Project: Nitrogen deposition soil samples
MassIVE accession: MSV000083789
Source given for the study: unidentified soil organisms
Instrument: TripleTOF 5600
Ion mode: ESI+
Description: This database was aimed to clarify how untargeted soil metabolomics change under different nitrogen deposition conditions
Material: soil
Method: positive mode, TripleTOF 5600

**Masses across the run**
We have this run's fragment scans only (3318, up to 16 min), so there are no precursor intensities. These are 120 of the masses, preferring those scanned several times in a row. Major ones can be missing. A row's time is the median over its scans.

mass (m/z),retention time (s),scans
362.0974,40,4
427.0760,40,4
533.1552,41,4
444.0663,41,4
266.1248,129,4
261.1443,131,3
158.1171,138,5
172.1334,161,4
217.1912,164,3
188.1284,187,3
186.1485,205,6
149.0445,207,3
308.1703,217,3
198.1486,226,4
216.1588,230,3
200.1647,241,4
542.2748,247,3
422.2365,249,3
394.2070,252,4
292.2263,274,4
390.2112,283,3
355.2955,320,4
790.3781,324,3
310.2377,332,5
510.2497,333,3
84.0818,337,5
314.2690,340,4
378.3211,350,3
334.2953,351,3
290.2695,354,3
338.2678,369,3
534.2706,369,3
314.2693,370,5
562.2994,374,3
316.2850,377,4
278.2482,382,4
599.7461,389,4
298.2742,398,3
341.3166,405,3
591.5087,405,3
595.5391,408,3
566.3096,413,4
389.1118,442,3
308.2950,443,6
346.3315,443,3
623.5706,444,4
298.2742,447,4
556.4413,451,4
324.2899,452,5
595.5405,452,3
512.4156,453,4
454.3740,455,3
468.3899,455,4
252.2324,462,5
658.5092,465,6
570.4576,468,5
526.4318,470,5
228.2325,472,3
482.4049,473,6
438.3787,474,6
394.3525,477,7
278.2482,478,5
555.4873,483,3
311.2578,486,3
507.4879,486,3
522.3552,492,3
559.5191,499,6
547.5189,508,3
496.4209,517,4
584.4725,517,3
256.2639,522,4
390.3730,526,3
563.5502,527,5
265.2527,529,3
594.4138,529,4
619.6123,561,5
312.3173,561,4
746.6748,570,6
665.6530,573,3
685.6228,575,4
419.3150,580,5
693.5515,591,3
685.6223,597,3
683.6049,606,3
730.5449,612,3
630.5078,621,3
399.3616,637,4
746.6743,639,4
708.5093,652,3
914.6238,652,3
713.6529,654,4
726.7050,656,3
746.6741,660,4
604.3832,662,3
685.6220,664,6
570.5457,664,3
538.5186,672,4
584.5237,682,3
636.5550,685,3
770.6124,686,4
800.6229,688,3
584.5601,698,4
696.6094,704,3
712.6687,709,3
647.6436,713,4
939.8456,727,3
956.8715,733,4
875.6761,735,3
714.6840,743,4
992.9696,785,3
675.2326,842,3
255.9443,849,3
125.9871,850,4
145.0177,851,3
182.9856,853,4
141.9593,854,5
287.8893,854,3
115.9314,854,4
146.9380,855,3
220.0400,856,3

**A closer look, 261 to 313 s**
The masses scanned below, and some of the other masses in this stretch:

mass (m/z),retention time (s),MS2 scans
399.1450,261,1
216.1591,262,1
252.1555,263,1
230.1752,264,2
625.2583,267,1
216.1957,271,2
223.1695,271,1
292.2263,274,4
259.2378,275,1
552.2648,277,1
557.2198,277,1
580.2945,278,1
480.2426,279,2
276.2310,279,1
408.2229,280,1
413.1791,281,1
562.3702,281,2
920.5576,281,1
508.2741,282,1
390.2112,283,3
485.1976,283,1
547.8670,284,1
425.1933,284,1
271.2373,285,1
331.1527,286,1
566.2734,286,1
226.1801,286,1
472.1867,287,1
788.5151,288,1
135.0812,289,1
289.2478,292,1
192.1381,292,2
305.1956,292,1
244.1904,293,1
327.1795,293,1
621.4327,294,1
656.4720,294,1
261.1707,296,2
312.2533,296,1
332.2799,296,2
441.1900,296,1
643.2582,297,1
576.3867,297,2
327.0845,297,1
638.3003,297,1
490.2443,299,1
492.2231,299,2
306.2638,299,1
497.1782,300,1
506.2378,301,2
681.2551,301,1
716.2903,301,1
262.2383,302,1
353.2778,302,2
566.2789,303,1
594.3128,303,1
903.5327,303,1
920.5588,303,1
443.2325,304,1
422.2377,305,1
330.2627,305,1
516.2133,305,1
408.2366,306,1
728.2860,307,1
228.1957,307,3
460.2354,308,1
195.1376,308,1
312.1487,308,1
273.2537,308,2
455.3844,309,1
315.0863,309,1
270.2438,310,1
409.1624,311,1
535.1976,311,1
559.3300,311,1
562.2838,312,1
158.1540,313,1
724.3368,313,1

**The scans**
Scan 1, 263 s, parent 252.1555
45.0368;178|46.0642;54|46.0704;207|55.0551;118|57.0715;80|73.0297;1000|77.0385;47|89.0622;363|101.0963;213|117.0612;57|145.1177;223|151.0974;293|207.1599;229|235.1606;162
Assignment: C12H23NNaO3+; most likely C12H23NO3 as [M+Na]+. No structure assigned. Likely class: Fatty Acyls. This ion alone may not settle the call.
Peak assignments: 46.0642 C2H8N+ | 55.0551 C4H7+ | 57.0715 C4H9+ | 73.0297 C3H5O2+ | 77.0385 C6H5+ | 101.0963 C6H13O+

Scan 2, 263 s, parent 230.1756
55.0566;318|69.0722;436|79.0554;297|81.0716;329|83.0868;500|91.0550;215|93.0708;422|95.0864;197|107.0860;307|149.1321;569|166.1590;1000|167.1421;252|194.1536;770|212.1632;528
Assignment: Comes out with scan 1, and the two masses fit one molecule, C12H23NO3, as [M+Na]+ there and [M+H]+ here. That would make the ion C12H24NO3+.
Peak assignments: 79.0554 C6H7+ | 81.0716 C6H9+ | 83.0868 C6H11+ | 91.0550 C7H7+ | 93.0708 C7H9+ | 95.0864 C7H11+ | 107.0860 C8H11+ | 149.1321 C11H17+ | 166.1590 C11H20N+ (CH2O2 + H2O lost) | 167.1421 C11H19O+ (CH5NO2 lost) | 194.1536 C12H20NO+ (2 H2O lost) | 212.1632 C12H22NO2+ (H2O lost)

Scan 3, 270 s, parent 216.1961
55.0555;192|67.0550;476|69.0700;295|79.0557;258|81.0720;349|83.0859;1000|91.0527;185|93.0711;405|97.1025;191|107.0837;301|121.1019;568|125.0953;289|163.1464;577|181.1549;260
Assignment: The ion is C12H26NO2+.
Peak assignments: 55.0555 C4H7+ | 67.0550 C5H7+ | 69.0700 C5H9+ | 79.0557 C6H7+ | 83.0859 C6H11+ | 93.0711 C7H9+ | 97.1025 C7H13+ | 121.1019 C9H13+

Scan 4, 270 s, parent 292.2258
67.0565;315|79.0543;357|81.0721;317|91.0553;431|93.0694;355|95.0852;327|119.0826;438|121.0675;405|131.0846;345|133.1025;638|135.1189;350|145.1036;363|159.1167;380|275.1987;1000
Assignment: The ion is C18H30NO2+.
Ranked candidates for C18H26O2 [M+NH4]+: Nandrolone, CC12CCC3C4CCC(=O)C=C4CCC3C1CCC2O 0.10 | other 0.90
Peak assignments: 79.0543 C6H7+ | 91.0553 C7H7+ | 93.0694 C7H9+ | 95.0852 C7H11+ | 131.0846 C10H11+ | 133.1025 C10H13+ | 159.1167 C12H15+ | 275.1987 C18H27O2+ (NH3 lost)

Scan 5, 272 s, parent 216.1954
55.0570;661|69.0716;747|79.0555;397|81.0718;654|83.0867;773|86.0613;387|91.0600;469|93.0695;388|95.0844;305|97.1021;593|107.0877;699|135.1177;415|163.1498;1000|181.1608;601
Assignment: The ion is C12H26NO2+.
Ranked candidates for C12H25NO2 [M+H]+: 12-hydroxydodecanamide, NC(=O)CCCCCCCCCCCO 0.15 | 3-hydroxydodecanamide, CCCCCCCCCC(O)CC(N)=O 0.07 | other 0.78
Peak assignments: 79.0555 C6H7+ | 83.0867 C6H11+ | 86.0613 C4H8NO+ | 93.0695 C7H9+ | 95.0844 C7H11+ | 97.1021 C7H13+ | 135.1177 C10H15+ | 163.1498 C12H19+ (2 H2O + NH3 lost) | 181.1608 C12H21O+ (H2O + NH3 lost)

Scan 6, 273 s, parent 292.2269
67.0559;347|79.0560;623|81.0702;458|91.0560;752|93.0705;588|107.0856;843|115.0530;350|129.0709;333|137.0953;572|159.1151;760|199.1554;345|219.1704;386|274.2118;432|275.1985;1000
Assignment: The ion is C18H30NO2+.
Ranked candidates: Nandrolone, CC12CCC3C4CCC(=O)C=C4CCC3C1CCC2O as [M+NH4]+ 0.10 | CC12CCC3C(CCC4NC(=O)CCC43C)C1CCC2O as [M+H]+ 0.06 | 2,6,10-trimethyl-14-oxopentadeca-2,6,10-trienamide, CC(=O)CCC=C(C)CCC=C(C)CCC=C(C)C(N)=O as [M+H]+ 0.03 | other 0.81
Peak assignments: 81.0702 C6H9+ | 93.0705 C7H9+ | 107.0856 C8H11+ | 115.0530 C9H7+ | 129.0709 C10H9+ | 137.0953 C9H13O+ | 275.1985 C18H27O2+ (NH3 lost)

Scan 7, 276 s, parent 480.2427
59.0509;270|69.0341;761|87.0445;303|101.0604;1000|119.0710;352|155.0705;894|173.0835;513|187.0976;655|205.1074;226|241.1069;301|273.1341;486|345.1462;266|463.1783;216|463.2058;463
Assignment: The ion is C21H38NO11+.
Peak assignments: 69.0341 C4H5O+ | 87.0445 C4H7O2+ | 101.0604 C5H9O2+ | 119.0710 C5H11O3+ | 155.0705 C8H11O3+ | 187.0976 C9H15O4+ | 205.1074 C9H17O5+ | 241.1069 C12H17O5+ | 273.1341 C13H21O6+

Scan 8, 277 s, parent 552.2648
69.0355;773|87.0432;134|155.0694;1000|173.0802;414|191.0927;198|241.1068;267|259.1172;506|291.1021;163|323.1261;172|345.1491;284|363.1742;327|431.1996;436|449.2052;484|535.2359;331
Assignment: The ion is C24H42NO13+.
Peak assignments: 87.0432 C4H7O2+ | 155.0694 C8H11O3+ | 173.0802 C8H13O4+ | 191.0927 C8H15O5+ | 241.1068 C12H17O5+ | 259.1172 C12H19O6+ | 291.1021 C19H15O3+ | 535.2359 C24H39O13+ (NH3 lost)

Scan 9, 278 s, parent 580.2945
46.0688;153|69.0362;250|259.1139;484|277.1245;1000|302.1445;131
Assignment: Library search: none. Tentative formulas, best first: C26H46NO13+ 0.13.

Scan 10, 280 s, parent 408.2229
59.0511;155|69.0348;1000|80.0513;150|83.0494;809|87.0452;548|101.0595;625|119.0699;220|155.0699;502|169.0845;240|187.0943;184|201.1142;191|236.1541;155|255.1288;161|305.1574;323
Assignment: C18H34NO9+; most likely C18H30O9 as [M+NH4]+. No structure assigned.
Peak assignments: 69.0348 C4H5O+ | 83.0494 C5H7O+ | 87.0452 C4H7O2+ | 101.0595 C5H9O2+ | 119.0699 C5H11O3+ | 155.0699 C8H11O3+ | 201.1142 C10H17O4+ | 305.1574 C14H25O7+

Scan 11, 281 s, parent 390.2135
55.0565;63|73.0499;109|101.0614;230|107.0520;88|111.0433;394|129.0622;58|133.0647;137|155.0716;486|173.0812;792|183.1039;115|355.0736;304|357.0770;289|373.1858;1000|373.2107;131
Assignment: C18H32NO8+; most likely C18H28O8 as [M+NH4]+. No structure assigned.
Ranked candidates for C18H28O8 [M+NH4]+: O=C1CCCCC(=O)OCCOC(=O)CCCCC(=O)OCCCCO1 (in silico) 0.11 | other 0.89
Peak assignments: 101.0614 C5H9O2+ | 111.0433 C6H7O2+ | 133.0647 C9H9O+ | 155.0716 C8H11O3+ | 173.0812 C8H13O4+ | 373.1858 C18H29O8+ (NH3 lost)

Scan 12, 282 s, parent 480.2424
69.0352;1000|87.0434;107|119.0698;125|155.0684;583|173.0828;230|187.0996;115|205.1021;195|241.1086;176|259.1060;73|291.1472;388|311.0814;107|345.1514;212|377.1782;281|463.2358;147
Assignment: C21H38NO11+; most likely C21H34O11 as [M+NH4]+. No structure assigned.
Ranked candidates for C21H34O11 [M+NH4]+: COC(=O)CC(C)OC(=O)CC(C)OC(=O)CC(C)OC(=O)CC(C)OC(=O)CC(C)O (in silico) 0.20 | other 0.80
Peak assignments: 69.0352 C4H5O+ | 87.0434 C4H7O2+ | 119.0698 C5H11O3+ | 173.0828 C8H13O4+ | 205.1021 C16H13+ | 241.1086 C12H17O5+ | 291.1472 C13H23O7+ | 377.1782 C17H29O9+

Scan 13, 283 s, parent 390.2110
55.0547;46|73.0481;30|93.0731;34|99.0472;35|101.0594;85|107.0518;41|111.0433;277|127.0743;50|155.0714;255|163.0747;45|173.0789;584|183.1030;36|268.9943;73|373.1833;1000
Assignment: C18H32NO8+; most likely C18H28O8 as [M+NH4]+. No structure assigned.
Ranked candidates for C18H28O8 [M+NH4]+: O=C1CCCCC(=O)OCCOC(=O)CCCCC(=O)OCCCCO1 (in silico) 0.11 | other 0.89
Peak assignments: 55.0547 C4H7+ | 101.0594 C5H9O2+ | 111.0433 C6H7O2+ | 127.0743 C7H11O2+ | 155.0714 C8H11O3+ | 163.0747 C10H11O2+ | 373.1833 C18H29O8+ (NH3 lost)

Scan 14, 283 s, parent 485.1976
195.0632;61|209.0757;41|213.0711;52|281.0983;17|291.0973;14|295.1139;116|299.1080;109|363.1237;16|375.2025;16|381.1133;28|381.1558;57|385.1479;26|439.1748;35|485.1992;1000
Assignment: Elutes with scan 12, and together they fit one molecule, C21H34O11, as [M+NH4]+ there and [M+Na]+ here. The ion is then C21H34NaO11+.
Ranked candidates for C21H34O11 [M+Na]+: COC(=O)CC(C)OC(=O)CC(C)OC(=O)CC(C)OC(=O)CC(C)OC(=O)CC(C)O (in silico) 0.23 | other 0.77
Peak assignments: 195.0632 C8H12NaO4+ | 213.0711 C17H9+ | 281.0983 C12H18NaO6+ | 295.1139 C13H20NaO6+ | 299.1080 C12H20NaO7+ | 363.1237 C13H24NaO10+ | 381.1133 C16H22NaO9+ | 485.1992 C21H34NaO11+ precursor

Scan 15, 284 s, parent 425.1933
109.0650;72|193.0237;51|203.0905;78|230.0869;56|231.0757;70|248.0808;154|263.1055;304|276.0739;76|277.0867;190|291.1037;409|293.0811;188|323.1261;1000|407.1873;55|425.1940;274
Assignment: The ion is C25H29O6+.
Peak assignments: 109.0650 C7H9O+ | 203.0905 C9H15O5+ | 263.1055 C18H15O2+ | 277.0867 C18H13O3+ | 291.1037 C19H15O3+ | 293.0811 C18H13O4+ | 323.1261 C20H19O4+ | 407.1873 C25H27O5+ (H2O lost) | 425.1940 C25H29O6+ precursor

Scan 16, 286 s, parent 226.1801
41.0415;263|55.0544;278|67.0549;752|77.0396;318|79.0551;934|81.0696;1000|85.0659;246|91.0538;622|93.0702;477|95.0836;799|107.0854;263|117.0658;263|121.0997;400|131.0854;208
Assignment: The ion is C13H24NO2+.
Peak assignments: 55.0544 C4H7+ | 67.0549 C5H7+ | 77.0396 C6H5+ | 79.0551 C6H7+ | 81.0696 C6H9+ | 85.0659 C5H9O+ | 91.0538 C7H7+ | 93.0702 C7H9+ | 107.0854 C8H11+ | 131.0854 C10H11+

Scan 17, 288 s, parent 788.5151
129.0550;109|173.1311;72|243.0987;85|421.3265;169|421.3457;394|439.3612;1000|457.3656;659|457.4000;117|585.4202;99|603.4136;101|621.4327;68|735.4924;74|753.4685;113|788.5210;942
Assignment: C41H74NO13+; most likely C41H70O13 as [M+NH4]+. No structure assigned.

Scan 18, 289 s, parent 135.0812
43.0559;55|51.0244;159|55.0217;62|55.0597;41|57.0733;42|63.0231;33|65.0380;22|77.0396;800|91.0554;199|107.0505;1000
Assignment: The ion is C9H11O+.
Peak assignments: 51.0244 C4H3+ (C5H8O lost) | 77.0396 C6H5+ (C3H6O lost) | 91.0554 C7H7+ (C2H4O lost) | 107.0505 C7H7O+ (C2H4 lost)

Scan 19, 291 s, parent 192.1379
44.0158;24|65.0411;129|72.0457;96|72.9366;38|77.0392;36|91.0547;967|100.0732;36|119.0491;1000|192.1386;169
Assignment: The ion is C12H18NO+.
Peak assignments: 72.0457 C3H6NO+ | 91.0547 C7H7+ | 119.0491 C8H7O+ (C4H11N lost) | 192.1386 C12H18NO+ precursor

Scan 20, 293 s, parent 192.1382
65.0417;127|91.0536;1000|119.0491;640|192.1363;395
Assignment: The ion is C12H18NO+.
Peak assignments: 91.0536 C7H7+ | 119.0491 C8H7O+ (C4H11N lost)

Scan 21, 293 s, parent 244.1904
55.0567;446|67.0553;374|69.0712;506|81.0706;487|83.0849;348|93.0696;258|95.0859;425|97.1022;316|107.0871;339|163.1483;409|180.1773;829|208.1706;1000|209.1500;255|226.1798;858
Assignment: C13H26NO3+; most likely C13H25NO3 as [M+H]+. No structure assigned.
Ranked candidates for C13H25NO3 [M+H]+: 13-amino-13-oxotridecanoic acid, NC(=O)CCCCCCCCCCCC(=O)O (in silico) 0.21 | other 0.79
Peak assignments: 67.0553 C5H7+ | 69.0712 C5H9+ | 81.0706 C6H9+ | 83.0849 C6H11+ | 93.0696 C7H9+ | 95.0859 C7H11+ | 97.1022 C7H13+ | 107.0871 C8H11+ | 163.1483 C12H19+ | 208.1706 C13H22NO+ (2 H2O lost) | 226.1798 C13H24NO2+ (H2O lost)

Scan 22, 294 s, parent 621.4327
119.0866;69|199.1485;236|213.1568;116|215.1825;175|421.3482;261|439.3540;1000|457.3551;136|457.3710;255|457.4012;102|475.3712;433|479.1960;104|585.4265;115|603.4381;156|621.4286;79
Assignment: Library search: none. No confident formula. Neutral losses: C6H10O4 to 475.3712. Fragments with one fitting formula: 119.0866 C9H11+.

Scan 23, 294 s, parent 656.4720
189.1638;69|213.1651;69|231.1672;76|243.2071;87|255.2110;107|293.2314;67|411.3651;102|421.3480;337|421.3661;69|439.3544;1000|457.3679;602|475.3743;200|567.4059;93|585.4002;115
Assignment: Tentative composition C36H66NO9+.

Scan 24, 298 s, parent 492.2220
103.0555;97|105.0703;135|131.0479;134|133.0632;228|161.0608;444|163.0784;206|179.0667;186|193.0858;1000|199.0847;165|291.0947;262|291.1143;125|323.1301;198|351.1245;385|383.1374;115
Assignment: The ion is C25H34NO9+. Likely class: Phenols.
Peak assignments: 103.0555 C8H7+ | 105.0703 C8H9+ | 131.0479 C9H7O+ | 161.0608 C10H9O2+ | 193.0858 C11H13O3+ | 383.1374 C18H23O9+

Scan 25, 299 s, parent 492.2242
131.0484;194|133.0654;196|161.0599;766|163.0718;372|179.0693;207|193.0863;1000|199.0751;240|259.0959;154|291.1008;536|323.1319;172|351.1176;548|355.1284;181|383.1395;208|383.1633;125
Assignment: C25H34NO9+; most likely C25H30O9 as [M+NH4]+. No structure assigned.
Ranked candidates for C25H30O9 [M+NH4]+: COCC=Cc1ccc(OC(COC(C)=O)C(OC(C)=O)c2ccc(O)c(OC)c2)c(OC)c1 (in silico) 0.09 | COc1cc(C(OC)C(COC(C)=O)Oc2ccc(C=CCOC(C)=O)cc2OC)ccc1O (in silico) 0.08 | other 0.83
Peak assignments: 131.0484 C9H7O+ | 133.0654 C9H9O+ | 161.0599 C10H9O2+ | 179.0693 C10H11O3+ | 193.0863 C11H13O3+ | 199.0751 C13H11O2+ | 259.0959 C15H15O4+ | 323.1319 C13H23O9+

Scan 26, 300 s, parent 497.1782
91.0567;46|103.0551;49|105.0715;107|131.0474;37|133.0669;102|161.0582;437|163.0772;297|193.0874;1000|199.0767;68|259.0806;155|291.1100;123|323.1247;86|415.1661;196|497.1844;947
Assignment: Comes out with scan 25, and the two masses fit one molecule, C25H30O9, as [M+NH4]+ there and [M+Na]+ here. So this ion is probably C25H30NaO9+.
Ranked candidates for C25H30O9 [M+Na]+: COc1cc(C(OC)C(COC(C)=O)Oc2ccc(C=CCOC(C)=O)cc2OC)ccc1O (in silico) 0.06 | COCC=Cc1ccc(OC(COC(C)=O)C(OC(C)=O)c2ccc(O)c(OC)c2)c(OC)c1 (in silico) 0.03 | COc1ccc(C(OC(C)=O)C(COC(C)=O)Oc2ccc(C(C)OC(C)=O)cc2)cc1OC 0.03 | other 0.88
Peak assignments: 103.0551 C8H7+ | 105.0715 C8H9+ | 161.0582 C8H10NaO2+ | 163.0772 C10H11O2+ | 193.0874 C11H13O3+ | 199.0767 C13H11O2+ | 291.1100 C12H19O8+ | 323.1247 C18H20NaO4+ | 497.1844 C25H30NaO9+ precursor

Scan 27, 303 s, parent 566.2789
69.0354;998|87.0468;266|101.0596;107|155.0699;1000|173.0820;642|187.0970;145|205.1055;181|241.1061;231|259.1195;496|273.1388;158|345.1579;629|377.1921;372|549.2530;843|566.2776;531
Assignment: C25H44NO13+; most likely C25H40O13 as [M+NH4]+. No structure assigned.
Ranked candidates for C25H40O13 [M+NH4]+: COC(=O)CC(C)OC(=O)CC(C)OC(=O)CC(C)OC(=O)CC(C)OC(=O)CC(C)OC(=O)CC(C)O (in silico) 0.19 | other 0.81
Peak assignments: 101.0596 C5H9O2+ | 155.0699 C8H11O3+ | 173.0820 C8H13O4+ | 187.0970 C9H15O4+ | 205.1055 C9H17O5+ | 241.1061 C12H17O5+ | 259.1195 C12H19O6+ | 345.1579 C16H25O8+ | 549.2530 C25H41O13+ (NH3 lost) | 566.2776 C25H44NO13+ precursor

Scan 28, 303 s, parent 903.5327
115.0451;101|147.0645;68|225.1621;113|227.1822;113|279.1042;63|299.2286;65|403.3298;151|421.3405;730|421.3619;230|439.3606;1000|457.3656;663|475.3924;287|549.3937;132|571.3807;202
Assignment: C46H79O17+; most likely C46H78O17 as [M+H]+. No structure assigned.
Ranked candidates for C46H78O17 [M+H]+: Macrophyllosaponin D, CC(CCC(OC1OCC(O)C(O)C1OC1OCC(O)C(O)C1O)C(C)(C)O)C1CCC2(C)C3C(O)CC4C(C)(C)C(OC5OC(C)C(O)C(O)C5O)CC(O)C45CC35CCC12C 0.35 | other 0.65
Peak assignments: 147.0645 C6H11O4+ | 225.1621 C17H21+ | 279.1042 C18H15O3+ | 439.3606 C30H47O2+ | 457.3656 C30H49O3+ | 475.3924 C34H51O+ | 571.3807 C31H55O9+

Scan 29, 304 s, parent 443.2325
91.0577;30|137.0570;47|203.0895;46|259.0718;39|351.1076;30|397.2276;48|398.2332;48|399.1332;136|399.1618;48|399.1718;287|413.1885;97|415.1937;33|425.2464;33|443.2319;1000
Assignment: The ion is C28H31N2O3+.
Peak assignments: 397.2276 C27H29N2O+ (CH2O2 lost) | 399.1718 C25H23N2O3+ (C3H8 lost) | 413.1885 C26H25N2O3+ (C2H6 lost) | 443.2319 C28H31N2O3+ precursor

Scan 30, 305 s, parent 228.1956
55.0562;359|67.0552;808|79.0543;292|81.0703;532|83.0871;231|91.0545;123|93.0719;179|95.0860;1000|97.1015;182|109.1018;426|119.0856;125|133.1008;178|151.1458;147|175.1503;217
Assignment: The ion is C13H26NO2+.
Peak assignments: 67.0552 C5H7+ | 79.0543 C6H7+ | 81.0703 C6H9+ | 83.0871 C6H11+ | 91.0545 C7H7+ | 95.0860 C7H11+ | 97.1015 C7H13+ | 109.1018 C8H13+ | 119.0856 C9H11+ | 133.1008 C10H13+

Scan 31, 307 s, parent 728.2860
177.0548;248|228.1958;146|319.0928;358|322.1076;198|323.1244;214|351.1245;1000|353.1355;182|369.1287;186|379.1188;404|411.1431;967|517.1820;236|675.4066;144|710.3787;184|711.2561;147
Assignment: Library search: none. Tentative formulas, best first: C44H42NO9+ 0.29. Neutral losses: NH3 to 711.2561.

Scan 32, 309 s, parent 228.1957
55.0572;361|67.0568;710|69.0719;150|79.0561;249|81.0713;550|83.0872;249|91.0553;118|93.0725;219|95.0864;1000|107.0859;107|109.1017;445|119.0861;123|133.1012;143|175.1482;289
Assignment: The ion is C13H26NO2+.
Peak assignments: 81.0713 C6H9+ | 83.0872 C6H11+ | 91.0553 C7H7+ | 95.0864 C7H11+ | 107.0859 C8H11+ | 109.1017 C8H13+ | 119.0861 C9H11+ | 133.1012 C10H13+ | 175.1482 C13H19+ (2 H2O + NH3 lost)

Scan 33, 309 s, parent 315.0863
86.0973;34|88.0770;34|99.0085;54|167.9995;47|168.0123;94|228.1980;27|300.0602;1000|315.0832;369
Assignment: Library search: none. Tentative formulas, best first: C11H16N4O5P+ 0.13. Fragments with one fitting formula: 99.0085 C4H3O3+.

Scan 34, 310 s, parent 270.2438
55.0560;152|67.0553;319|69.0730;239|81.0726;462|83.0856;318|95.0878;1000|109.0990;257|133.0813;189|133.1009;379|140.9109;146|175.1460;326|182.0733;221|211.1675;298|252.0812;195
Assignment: Tentative composition C16H32NO2+. Much of the strong signal is not assigned to this ion.

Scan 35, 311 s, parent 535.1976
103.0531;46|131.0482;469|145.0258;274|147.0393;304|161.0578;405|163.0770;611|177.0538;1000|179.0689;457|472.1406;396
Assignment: Tentative composition C30H31O9+.
Peak assignments: 103.0531 C8H7+ | 131.0482 C9H7O+ | 163.0770 C10H11O2+ | 177.0538 C10H9O3+ | 179.0689 C10H11O3+

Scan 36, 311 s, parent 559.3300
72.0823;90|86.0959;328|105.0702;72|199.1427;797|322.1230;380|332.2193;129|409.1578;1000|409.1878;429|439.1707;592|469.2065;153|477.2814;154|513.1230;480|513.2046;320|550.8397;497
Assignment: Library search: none. No confident formula. Fragments with one fitting formula: 105.0702 C8H9+, 86.0959 C5H12N+, 72.0823 C4H10N+. Possible markers: 86.0959 (leucine or isoleucine immonium).

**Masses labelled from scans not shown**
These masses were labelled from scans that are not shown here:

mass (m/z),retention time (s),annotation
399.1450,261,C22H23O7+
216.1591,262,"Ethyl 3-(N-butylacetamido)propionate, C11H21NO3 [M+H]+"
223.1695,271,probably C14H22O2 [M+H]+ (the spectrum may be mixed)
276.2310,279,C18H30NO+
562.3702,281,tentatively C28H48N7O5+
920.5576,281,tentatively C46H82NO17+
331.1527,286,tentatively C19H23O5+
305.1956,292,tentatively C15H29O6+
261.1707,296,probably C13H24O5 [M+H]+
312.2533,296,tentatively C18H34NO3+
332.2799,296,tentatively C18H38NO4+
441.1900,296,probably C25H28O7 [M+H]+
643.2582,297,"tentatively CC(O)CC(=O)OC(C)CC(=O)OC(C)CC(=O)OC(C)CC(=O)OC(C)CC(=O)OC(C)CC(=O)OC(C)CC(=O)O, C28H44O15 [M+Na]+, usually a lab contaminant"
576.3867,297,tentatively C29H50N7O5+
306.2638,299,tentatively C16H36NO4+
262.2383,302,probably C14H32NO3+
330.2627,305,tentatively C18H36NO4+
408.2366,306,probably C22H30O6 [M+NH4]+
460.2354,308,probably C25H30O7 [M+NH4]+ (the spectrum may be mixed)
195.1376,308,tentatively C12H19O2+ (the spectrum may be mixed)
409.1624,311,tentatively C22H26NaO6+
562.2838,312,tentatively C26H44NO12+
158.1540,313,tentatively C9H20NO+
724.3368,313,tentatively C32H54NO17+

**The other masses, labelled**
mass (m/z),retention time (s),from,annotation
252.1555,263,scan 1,probably C12H23NO3 [M+Na]+
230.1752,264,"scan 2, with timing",probably [M+H]+ of the molecule that gives 252.1555 (C12H23NO3)
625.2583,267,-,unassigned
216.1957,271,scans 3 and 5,C12H26NO2+
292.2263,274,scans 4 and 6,C18H30NO2+
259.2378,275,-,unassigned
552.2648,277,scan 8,C24H42NO13+
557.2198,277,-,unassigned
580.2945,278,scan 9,unassigned
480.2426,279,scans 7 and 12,probably C21H34O11 [M+NH4]+
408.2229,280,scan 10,probably C18H30O9 [M+NH4]+
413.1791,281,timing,probably [M+Na]+ of the molecule that gives 408.2229 (C18H30O9)
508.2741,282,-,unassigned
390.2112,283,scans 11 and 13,probably C18H28O8 [M+NH4]+
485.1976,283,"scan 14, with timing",probably [M+Na]+ of the molecule that gives 480.2426 (C21H34O11)
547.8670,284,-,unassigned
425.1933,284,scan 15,C25H29O6+
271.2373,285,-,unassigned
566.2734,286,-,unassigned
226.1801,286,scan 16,C13H24NO2+
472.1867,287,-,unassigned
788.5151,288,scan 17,probably C41H70O13 [M+NH4]+
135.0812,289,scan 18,C9H11O+
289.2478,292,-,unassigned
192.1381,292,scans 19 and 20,C12H18NO+
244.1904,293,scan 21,probably C13H25NO3 [M+H]+
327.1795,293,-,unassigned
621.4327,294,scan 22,unassigned
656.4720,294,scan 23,tentatively C36H66NO9+
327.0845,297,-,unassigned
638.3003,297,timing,"probably [M+NH4]+ of the molecule that gives 643.2582 (C28H44O15), usually a lab contaminant"
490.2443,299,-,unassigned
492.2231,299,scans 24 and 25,probably C25H30O9 [M+NH4]+
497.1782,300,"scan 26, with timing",probably [M+Na]+ of the molecule that gives 492.2231 (C25H30O9)
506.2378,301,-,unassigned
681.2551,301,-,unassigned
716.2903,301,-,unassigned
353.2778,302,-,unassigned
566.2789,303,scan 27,probably C25H40O13 [M+NH4]+
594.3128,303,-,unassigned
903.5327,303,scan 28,probably C46H78O17 [M+H]+
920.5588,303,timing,probably [M+NH4]+ of the molecule that gives 903.5327 (C46H78O17)
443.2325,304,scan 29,C28H31N2O3+
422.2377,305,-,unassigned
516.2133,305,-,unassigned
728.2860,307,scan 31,unassigned
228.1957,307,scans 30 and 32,C13H26NO2+
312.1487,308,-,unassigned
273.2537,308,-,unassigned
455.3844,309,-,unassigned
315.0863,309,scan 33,unassigned
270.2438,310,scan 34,tentatively C16H32NO2+ (the spectrum may be mixed)
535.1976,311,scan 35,tentatively C30H31O9+
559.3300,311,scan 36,unassigned

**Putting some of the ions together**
- At 263 s, 2 masses probably come from one molecule, C12H23NO3: 252.1555 [M+Na]+ and 230.1752 [M+H]+.
- At 279 s, 2 masses probably come from one molecule, C21H34O11: 480.2426 [M+NH4]+ and 485.1976 [M+Na]+.
- At 280 s, 2 masses probably come from one molecule, C18H30O9: 408.2229 [M+NH4]+ and 413.1791 [M+Na]+.
- At 297 s, 2 masses probably come from one molecule, tentatively CC(O)CC(=O)OC(C)CC(=O)OC(C)CC(=O)OC(C)CC(=O)OC(C)CC(=O)OC(C)CC(=O)OC(C)CC(=O)O (C28H44O15), usually a lab contaminant: 643.2582 [M+Na]+ and 638.3003 [M+NH4]+.
- At 299 s, 2 masses probably come from one molecule, C25H30O9: 492.2231 [M+NH4]+ and 497.1782 [M+Na]+.
- At 303 s, 2 masses probably come from one molecule, C46H78O17: 903.5327 [M+H]+ and 920.5588 [M+NH4]+.